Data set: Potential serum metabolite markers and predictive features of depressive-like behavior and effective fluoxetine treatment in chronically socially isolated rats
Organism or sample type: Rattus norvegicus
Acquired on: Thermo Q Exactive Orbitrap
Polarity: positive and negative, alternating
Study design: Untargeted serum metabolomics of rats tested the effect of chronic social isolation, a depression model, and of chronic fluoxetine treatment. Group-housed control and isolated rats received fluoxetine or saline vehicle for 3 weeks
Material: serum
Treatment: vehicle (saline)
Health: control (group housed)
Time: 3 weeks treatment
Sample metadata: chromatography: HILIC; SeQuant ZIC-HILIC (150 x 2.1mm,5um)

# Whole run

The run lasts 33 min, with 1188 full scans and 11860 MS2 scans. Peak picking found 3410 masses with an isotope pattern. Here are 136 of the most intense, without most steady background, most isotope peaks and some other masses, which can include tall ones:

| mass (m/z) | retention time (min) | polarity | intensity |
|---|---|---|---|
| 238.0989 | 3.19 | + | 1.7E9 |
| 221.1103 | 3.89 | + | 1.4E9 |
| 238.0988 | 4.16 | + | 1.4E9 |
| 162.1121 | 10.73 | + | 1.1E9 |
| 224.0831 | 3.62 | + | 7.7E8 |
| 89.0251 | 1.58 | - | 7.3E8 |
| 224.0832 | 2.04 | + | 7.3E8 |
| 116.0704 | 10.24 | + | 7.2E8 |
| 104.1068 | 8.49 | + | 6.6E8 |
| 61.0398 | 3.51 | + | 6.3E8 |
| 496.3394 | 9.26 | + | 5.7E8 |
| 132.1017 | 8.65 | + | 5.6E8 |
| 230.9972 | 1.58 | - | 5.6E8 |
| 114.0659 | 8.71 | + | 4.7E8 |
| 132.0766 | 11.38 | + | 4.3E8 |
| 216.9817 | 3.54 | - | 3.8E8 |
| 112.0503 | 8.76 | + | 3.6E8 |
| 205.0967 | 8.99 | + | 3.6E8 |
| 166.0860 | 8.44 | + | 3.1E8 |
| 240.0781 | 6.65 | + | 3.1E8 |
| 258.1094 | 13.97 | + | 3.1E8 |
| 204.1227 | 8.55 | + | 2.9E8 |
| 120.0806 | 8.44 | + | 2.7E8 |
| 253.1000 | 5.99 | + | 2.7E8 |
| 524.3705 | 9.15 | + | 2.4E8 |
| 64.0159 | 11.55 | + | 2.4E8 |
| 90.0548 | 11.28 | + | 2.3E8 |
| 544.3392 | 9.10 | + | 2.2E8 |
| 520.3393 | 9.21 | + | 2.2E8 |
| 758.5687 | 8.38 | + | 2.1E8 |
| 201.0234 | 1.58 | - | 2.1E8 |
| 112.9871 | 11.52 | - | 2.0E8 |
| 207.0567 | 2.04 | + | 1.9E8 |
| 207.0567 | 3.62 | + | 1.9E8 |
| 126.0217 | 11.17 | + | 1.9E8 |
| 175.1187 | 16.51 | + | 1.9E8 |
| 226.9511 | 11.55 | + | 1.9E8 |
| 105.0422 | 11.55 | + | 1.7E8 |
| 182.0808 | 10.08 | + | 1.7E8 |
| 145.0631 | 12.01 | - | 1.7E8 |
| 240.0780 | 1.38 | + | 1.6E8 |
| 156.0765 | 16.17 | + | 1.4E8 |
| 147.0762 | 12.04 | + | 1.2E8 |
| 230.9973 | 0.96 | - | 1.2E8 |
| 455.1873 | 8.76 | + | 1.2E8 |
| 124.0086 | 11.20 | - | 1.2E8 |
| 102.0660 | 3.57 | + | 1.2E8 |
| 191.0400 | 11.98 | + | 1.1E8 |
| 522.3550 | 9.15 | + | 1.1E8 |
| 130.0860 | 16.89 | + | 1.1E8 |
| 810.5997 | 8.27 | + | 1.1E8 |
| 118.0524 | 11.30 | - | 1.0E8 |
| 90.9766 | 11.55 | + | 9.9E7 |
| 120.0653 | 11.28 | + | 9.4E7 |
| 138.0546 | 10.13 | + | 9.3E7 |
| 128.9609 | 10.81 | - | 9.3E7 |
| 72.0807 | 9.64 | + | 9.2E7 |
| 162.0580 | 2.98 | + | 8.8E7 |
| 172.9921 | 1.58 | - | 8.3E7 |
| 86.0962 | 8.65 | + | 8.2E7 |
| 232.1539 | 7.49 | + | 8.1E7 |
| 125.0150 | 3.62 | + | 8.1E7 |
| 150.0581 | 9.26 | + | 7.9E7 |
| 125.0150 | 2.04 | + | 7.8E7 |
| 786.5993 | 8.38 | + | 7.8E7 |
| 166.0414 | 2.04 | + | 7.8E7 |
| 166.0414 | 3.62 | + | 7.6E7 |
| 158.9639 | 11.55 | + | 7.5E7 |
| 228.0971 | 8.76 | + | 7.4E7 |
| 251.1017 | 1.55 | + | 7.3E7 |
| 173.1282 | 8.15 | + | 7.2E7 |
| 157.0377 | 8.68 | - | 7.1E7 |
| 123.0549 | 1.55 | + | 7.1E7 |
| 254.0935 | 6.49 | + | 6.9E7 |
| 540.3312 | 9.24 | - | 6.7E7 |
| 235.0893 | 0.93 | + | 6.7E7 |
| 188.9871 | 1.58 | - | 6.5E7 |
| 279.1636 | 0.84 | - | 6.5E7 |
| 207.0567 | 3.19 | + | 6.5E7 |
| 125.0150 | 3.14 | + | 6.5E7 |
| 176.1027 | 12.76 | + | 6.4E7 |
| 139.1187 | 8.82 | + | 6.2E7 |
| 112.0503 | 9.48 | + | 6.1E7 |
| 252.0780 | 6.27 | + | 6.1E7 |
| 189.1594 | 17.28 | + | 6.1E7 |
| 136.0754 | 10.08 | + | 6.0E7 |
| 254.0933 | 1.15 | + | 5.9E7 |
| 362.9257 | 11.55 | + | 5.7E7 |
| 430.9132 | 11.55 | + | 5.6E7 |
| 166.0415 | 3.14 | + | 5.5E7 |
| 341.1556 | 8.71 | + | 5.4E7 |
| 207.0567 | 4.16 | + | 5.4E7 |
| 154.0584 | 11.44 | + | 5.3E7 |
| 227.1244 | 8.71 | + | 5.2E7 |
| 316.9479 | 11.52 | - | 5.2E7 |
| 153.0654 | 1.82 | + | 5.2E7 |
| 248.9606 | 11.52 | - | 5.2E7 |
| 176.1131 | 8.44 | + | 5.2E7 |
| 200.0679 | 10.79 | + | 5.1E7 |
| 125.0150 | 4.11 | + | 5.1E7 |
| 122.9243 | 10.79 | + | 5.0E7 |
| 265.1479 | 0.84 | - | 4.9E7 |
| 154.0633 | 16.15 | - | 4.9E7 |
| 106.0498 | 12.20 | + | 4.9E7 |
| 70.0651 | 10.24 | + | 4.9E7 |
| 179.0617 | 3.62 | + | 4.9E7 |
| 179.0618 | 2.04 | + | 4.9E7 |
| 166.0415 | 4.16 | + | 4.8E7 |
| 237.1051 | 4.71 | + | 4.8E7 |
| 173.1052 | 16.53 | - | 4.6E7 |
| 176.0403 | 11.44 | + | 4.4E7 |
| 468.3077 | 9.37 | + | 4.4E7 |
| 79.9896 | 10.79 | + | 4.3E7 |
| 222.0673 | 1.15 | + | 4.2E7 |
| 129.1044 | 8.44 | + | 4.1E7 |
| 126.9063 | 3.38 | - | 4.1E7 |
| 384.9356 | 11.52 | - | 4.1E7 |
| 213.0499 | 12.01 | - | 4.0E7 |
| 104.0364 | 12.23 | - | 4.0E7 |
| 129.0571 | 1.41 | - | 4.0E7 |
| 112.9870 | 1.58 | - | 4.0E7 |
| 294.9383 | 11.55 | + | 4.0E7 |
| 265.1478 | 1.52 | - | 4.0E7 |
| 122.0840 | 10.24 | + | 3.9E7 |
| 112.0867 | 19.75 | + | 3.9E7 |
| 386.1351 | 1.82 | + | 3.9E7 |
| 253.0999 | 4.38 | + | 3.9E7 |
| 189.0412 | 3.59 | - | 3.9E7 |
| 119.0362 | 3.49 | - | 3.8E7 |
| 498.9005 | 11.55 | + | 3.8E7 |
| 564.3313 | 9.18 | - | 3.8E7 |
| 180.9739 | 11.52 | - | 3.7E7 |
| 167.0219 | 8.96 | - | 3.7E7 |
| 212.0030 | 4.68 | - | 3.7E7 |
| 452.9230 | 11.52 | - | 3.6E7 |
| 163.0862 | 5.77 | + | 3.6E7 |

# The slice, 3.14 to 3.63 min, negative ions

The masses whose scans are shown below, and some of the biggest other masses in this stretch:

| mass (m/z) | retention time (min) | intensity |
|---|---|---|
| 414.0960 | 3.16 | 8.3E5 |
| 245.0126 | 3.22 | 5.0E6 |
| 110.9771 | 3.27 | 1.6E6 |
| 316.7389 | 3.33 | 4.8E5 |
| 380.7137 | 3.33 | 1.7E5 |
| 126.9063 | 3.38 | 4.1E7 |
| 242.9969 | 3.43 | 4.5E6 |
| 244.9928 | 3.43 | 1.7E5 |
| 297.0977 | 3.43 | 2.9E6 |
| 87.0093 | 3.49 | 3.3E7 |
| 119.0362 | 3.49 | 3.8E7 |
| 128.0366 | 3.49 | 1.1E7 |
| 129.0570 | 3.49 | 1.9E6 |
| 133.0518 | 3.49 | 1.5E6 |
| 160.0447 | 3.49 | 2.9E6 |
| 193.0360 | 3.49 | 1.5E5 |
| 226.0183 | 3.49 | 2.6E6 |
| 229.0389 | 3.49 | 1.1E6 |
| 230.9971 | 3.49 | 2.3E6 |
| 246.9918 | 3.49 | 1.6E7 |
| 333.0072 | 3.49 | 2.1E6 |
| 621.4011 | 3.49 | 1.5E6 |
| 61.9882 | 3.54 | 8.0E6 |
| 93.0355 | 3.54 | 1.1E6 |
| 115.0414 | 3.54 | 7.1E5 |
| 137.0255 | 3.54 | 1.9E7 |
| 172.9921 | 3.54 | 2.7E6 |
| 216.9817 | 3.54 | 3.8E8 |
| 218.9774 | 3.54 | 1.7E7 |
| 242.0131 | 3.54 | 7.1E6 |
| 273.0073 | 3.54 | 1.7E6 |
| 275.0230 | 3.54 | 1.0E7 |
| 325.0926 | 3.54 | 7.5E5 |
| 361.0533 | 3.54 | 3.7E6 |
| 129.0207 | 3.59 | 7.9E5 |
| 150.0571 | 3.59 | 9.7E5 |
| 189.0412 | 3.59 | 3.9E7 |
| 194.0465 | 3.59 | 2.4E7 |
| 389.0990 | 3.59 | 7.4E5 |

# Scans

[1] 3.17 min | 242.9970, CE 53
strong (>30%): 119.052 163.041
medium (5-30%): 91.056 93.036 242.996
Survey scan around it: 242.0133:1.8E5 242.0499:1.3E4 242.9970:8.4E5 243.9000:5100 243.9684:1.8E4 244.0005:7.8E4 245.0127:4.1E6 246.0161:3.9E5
Ion C9H7O6S-, likely [M-H]- of C9H8O6S; structure open.

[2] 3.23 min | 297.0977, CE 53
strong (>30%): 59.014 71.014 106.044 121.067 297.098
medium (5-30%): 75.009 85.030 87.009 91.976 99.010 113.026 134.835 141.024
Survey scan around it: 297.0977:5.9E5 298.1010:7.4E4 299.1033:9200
Ion C14H17O7-, likely [M-H]- of C14H18O7; structure open. (p = 0.97). Class: Organooxygen compounds.
Possible structures for C14H18O7 [M-H]- (probability):
- 4-ethylphenol glucuronide, CCc1ccc(OC2OC(C(=O)O)C(O)C(O)C2O)cc1, p=0.17
- 6-(3-ethylphenoxy)-3,4,5-trihydroxyoxane-2-carboxylic acid, CCc1cccc(OC2OC(C(=O)O)C(O)C(O)C2O)c1, p=0.05
- CCc1ccccc1OC1OC(C(=O)O)C(O)C(O)C1O (in silico), p=0.03
- not listed, p=0.75
Annotated peaks:
- 59.014 C2H3O2-
- 71.014 C3H3O2-
- 75.009 C2H3O3-
- 85.030 C4H5O2-
- 87.009 C3H3O3-
- 99.010 C4H3O3-
- 106.044 C7H6O-•
- 297.098 C14H17O7- precursor

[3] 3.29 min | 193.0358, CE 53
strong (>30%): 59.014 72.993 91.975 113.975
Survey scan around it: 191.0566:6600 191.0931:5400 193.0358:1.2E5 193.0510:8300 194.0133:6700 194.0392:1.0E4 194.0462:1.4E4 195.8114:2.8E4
Best ion formula, uncertain: C6H9O7-. Another ion of the same compound would help confirm this. (p = 0.79).
Annotated peaks:
- 59.014 C2H3O2-
- 72.993 C2HO3-

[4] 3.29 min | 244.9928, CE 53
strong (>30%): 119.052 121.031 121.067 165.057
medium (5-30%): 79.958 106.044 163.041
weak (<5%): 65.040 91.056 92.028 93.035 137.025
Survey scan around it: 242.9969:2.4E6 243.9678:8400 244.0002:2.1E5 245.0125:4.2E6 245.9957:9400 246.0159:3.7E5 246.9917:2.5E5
Best ion formula, uncertain: C9H7O6S-. The selected precursor is its M+2 isotope peak. (p = 0.66) The spectrum may be mixed.

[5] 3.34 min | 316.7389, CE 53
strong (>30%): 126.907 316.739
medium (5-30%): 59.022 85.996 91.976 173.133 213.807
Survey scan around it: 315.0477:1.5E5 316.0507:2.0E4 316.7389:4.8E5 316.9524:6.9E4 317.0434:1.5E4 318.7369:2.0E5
Likely inorganic or metal-containing ion. (p = 0.65)

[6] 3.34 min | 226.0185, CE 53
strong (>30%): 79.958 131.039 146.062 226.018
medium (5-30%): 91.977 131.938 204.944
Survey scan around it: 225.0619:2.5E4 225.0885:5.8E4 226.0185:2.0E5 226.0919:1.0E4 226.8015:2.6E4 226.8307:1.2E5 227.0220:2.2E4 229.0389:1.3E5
Reads as calcium adduct ion (CaC11H8NO2-). (p = 0.77)

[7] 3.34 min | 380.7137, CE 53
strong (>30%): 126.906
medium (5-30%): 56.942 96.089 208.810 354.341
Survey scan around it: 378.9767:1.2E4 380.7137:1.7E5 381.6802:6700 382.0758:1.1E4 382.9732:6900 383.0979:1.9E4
Likely inorganic or metal-containing ion. (p = 0.65)

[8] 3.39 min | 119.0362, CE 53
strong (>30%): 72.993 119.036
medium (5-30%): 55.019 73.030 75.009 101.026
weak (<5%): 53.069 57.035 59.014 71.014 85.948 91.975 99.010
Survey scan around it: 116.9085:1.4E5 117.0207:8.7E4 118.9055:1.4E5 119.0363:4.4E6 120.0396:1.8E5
Losses from the precursor: H2O to 101.026.

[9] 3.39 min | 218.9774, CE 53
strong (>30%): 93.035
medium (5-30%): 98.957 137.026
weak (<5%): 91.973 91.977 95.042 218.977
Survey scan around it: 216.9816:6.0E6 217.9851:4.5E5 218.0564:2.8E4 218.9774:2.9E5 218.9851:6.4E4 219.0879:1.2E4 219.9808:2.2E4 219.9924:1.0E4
Best ion formula, uncertain: C7H5O6S-. The selected precursor is its M+2 isotope peak. (p = 0.78)

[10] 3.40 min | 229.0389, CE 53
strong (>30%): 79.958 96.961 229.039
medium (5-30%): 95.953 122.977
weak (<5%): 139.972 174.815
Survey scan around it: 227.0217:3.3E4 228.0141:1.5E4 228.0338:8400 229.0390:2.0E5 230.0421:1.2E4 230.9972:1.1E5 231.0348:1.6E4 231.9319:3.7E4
Reads as calcium adduct ion (CaC8H13O5-). (p = 0.87)

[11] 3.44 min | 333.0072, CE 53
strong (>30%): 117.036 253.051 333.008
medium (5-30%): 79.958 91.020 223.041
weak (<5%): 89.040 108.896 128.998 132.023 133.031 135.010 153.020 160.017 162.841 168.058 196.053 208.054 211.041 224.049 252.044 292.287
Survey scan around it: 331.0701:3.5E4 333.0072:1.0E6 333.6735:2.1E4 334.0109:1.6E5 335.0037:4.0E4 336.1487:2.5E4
Ion C15H9O7S-, likely [M-H]- of C15H10O7S; structure open. (p = 0.97).
Possible structures for C15H10O7S [M-H]- (probability):
- Daidzein 4'-sulfate, O=c1c(-c2ccc(OS(=O)(=O)O)cc2)coc2cc(O)ccc12, p=0.07
- O=c1cc(-c2cccc(OS(=O)(=O)O)c2)oc2cc(O)ccc12, p=0.06
- O=c1cc(-c2ccc(O)cc2)oc2ccc(OS(=O)(=O)O)cc12 (in silico), p=0.03
- O=c1cc(-c2ccc(O)cc2)oc2cc(OS(=O)(=O)O)ccc12 (in silico), p=0.03
- not listed, p=0.81
Annotated peaks:
- 253.051 C15H9O4- loss of SO3
- 333.008 C15H9O7S- precursor

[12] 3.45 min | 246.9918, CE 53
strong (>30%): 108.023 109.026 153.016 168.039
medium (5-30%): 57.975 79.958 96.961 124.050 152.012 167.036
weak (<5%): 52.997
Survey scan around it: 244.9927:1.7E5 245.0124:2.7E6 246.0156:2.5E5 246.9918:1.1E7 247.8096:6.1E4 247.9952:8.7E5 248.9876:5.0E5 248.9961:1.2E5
Ion C8H7O7S-, likely [M-H]- of C8H8O7S; structure open. Some main peaks are unassigned, so the spectrum may be mixed.

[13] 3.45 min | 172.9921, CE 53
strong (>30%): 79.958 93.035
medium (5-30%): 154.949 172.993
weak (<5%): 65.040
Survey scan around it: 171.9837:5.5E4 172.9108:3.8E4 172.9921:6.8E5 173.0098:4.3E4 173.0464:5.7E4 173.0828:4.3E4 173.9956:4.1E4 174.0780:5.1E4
Ion C6H5O4S-, likely [M-H]- of C6H6O4S; structure open. (p = 0.86).
Possible structures for C6H6O4S [M-H]- (probability):
- O-phenolsulfonic acid, O=S(=O)(O)c1ccccc1O, p=0.20
- Phenylsulfate, O=S(=O)(O)Oc1ccccc1, p=0.18
- Phenolsulfonic acid, O=S(=O)(O)c1ccc(O)cc1, p=0.09
- m-Phenolsulfonic acid, O=S(=O)(O)c1cccc(O)c1, p=0.09
- 4-oxocyclohexa-1,5-diene-1-sulfonic acid, O=C1C=CC(S(=O)(=O)O)=CC1, p=0.08
- not listed, p=0.36
Annotated peaks:
- 93.035 C6H5O- loss of SO3
- 172.993 C6H5O4S- precursor

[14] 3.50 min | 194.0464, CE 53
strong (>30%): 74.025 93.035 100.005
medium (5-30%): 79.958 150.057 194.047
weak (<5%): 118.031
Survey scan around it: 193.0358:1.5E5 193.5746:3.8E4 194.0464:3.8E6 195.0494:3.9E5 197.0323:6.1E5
Composition C9H8NO4-; not identified further. (p = 0.92). Class: Carboxylic acids and derivatives. This scan alone may not settle the call.
Annotated peaks:
- 74.025 C2H4NO2-
- 93.035 C6H5O-
- 100.005 C3H2NO3- loss of C6H6O
- 150.057 C8H8NO2- loss of CO2
- 194.047 C9H8NO4- precursor

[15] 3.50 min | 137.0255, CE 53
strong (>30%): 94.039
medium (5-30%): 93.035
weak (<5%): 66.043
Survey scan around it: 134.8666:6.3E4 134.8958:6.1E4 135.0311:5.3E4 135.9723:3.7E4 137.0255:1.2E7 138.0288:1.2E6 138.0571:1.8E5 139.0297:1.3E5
Losses from the precursor: CO2 to 93.035.

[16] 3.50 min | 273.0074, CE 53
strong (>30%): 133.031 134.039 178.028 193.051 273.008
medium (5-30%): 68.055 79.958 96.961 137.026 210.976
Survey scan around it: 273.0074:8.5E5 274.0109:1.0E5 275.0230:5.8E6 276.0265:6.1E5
[M-H]- of C10H10O7S; best candidate, uncertain: ferulic acid 4-sulfate, COc1cc(C=CC(=O)O)ccc1OS(=O)(=O)O. (p = 0.55). Class: Cinnamic acids and derivatives.
Possible structures for C10H10O7S [M-H]- (probability):
- ferulic acid 4-sulfate, COc1cc(C=CC(=O)O)ccc1OS(=O)(=O)O, p=0.55
- Isoferulic acid 3-sulfate, COc1ccc(C=CC(=O)O)cc1OS(=O)(=O)O, p=0.09
- not listed, p=0.36
Annotated peaks:
- 96.961 HO4S-
- 133.031 C8H5O2-
- 134.039 C8H6O2-•
- 137.026 C7H5O3-
- 178.028 C9H6O4-•
- 193.051 C10H9O4- loss of SO3
- 273.008 C10H9O7S- precursor

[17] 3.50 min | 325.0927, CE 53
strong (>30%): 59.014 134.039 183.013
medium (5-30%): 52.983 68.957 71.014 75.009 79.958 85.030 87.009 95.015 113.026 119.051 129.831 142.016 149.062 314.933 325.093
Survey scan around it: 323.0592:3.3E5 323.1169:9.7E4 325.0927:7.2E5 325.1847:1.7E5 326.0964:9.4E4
Losses from the precursor: C6H8O6 to 149.062.

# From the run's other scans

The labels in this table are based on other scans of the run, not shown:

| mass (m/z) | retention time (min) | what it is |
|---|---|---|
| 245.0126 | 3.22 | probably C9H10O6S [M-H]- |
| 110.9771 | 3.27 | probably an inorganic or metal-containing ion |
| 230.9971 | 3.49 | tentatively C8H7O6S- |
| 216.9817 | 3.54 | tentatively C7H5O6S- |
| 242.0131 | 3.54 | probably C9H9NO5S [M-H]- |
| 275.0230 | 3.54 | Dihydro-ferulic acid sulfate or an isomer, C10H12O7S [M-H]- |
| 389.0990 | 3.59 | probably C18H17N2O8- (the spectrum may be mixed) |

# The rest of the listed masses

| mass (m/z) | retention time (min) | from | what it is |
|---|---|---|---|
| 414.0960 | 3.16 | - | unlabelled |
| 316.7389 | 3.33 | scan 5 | probably an inorganic or metal-containing ion |
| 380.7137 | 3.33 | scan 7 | probably an inorganic or metal-containing ion |
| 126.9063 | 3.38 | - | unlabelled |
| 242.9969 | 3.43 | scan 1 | probably C9H8O6S [M-H]- |
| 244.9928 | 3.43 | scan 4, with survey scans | probably an isotope peak of 242.9969 |
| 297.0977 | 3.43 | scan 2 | probably C14H18O7 [M-H]- |
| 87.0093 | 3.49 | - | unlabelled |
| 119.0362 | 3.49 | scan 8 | unlabelled |
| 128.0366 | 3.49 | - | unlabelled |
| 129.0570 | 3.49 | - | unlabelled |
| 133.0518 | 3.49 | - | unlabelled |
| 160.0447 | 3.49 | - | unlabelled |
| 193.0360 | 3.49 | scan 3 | tentatively C6H9O7- |
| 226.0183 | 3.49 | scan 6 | probably a calcium adduct ion |
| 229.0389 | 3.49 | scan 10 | probably a calcium adduct ion |
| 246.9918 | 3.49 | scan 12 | probably C8H8O7S [M-H]- (the spectrum may be mixed) |
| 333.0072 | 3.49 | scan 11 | probably C15H10O7S [M-H]- |
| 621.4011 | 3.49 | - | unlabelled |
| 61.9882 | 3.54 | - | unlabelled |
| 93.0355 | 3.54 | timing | probably an in-source fragment of the molecule that gives 194.0465 (C9H8NO4-) |
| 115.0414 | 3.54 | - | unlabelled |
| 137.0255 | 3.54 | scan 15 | unlabelled |
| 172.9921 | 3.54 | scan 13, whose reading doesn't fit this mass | unlabelled |
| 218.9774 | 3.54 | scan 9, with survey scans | probably an isotope peak of 216.9817 |
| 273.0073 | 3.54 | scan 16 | tentatively ferulic acid 4-sulfate, C10H10O7S [M-H]- |
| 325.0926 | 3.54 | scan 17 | unlabelled |
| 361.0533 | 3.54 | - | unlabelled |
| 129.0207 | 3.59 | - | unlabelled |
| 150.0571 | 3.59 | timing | probably an in-source fragment of the molecule that gives 194.0465 (C9H8NO4-) |
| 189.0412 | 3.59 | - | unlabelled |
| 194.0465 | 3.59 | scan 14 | probably C9H8NO4- |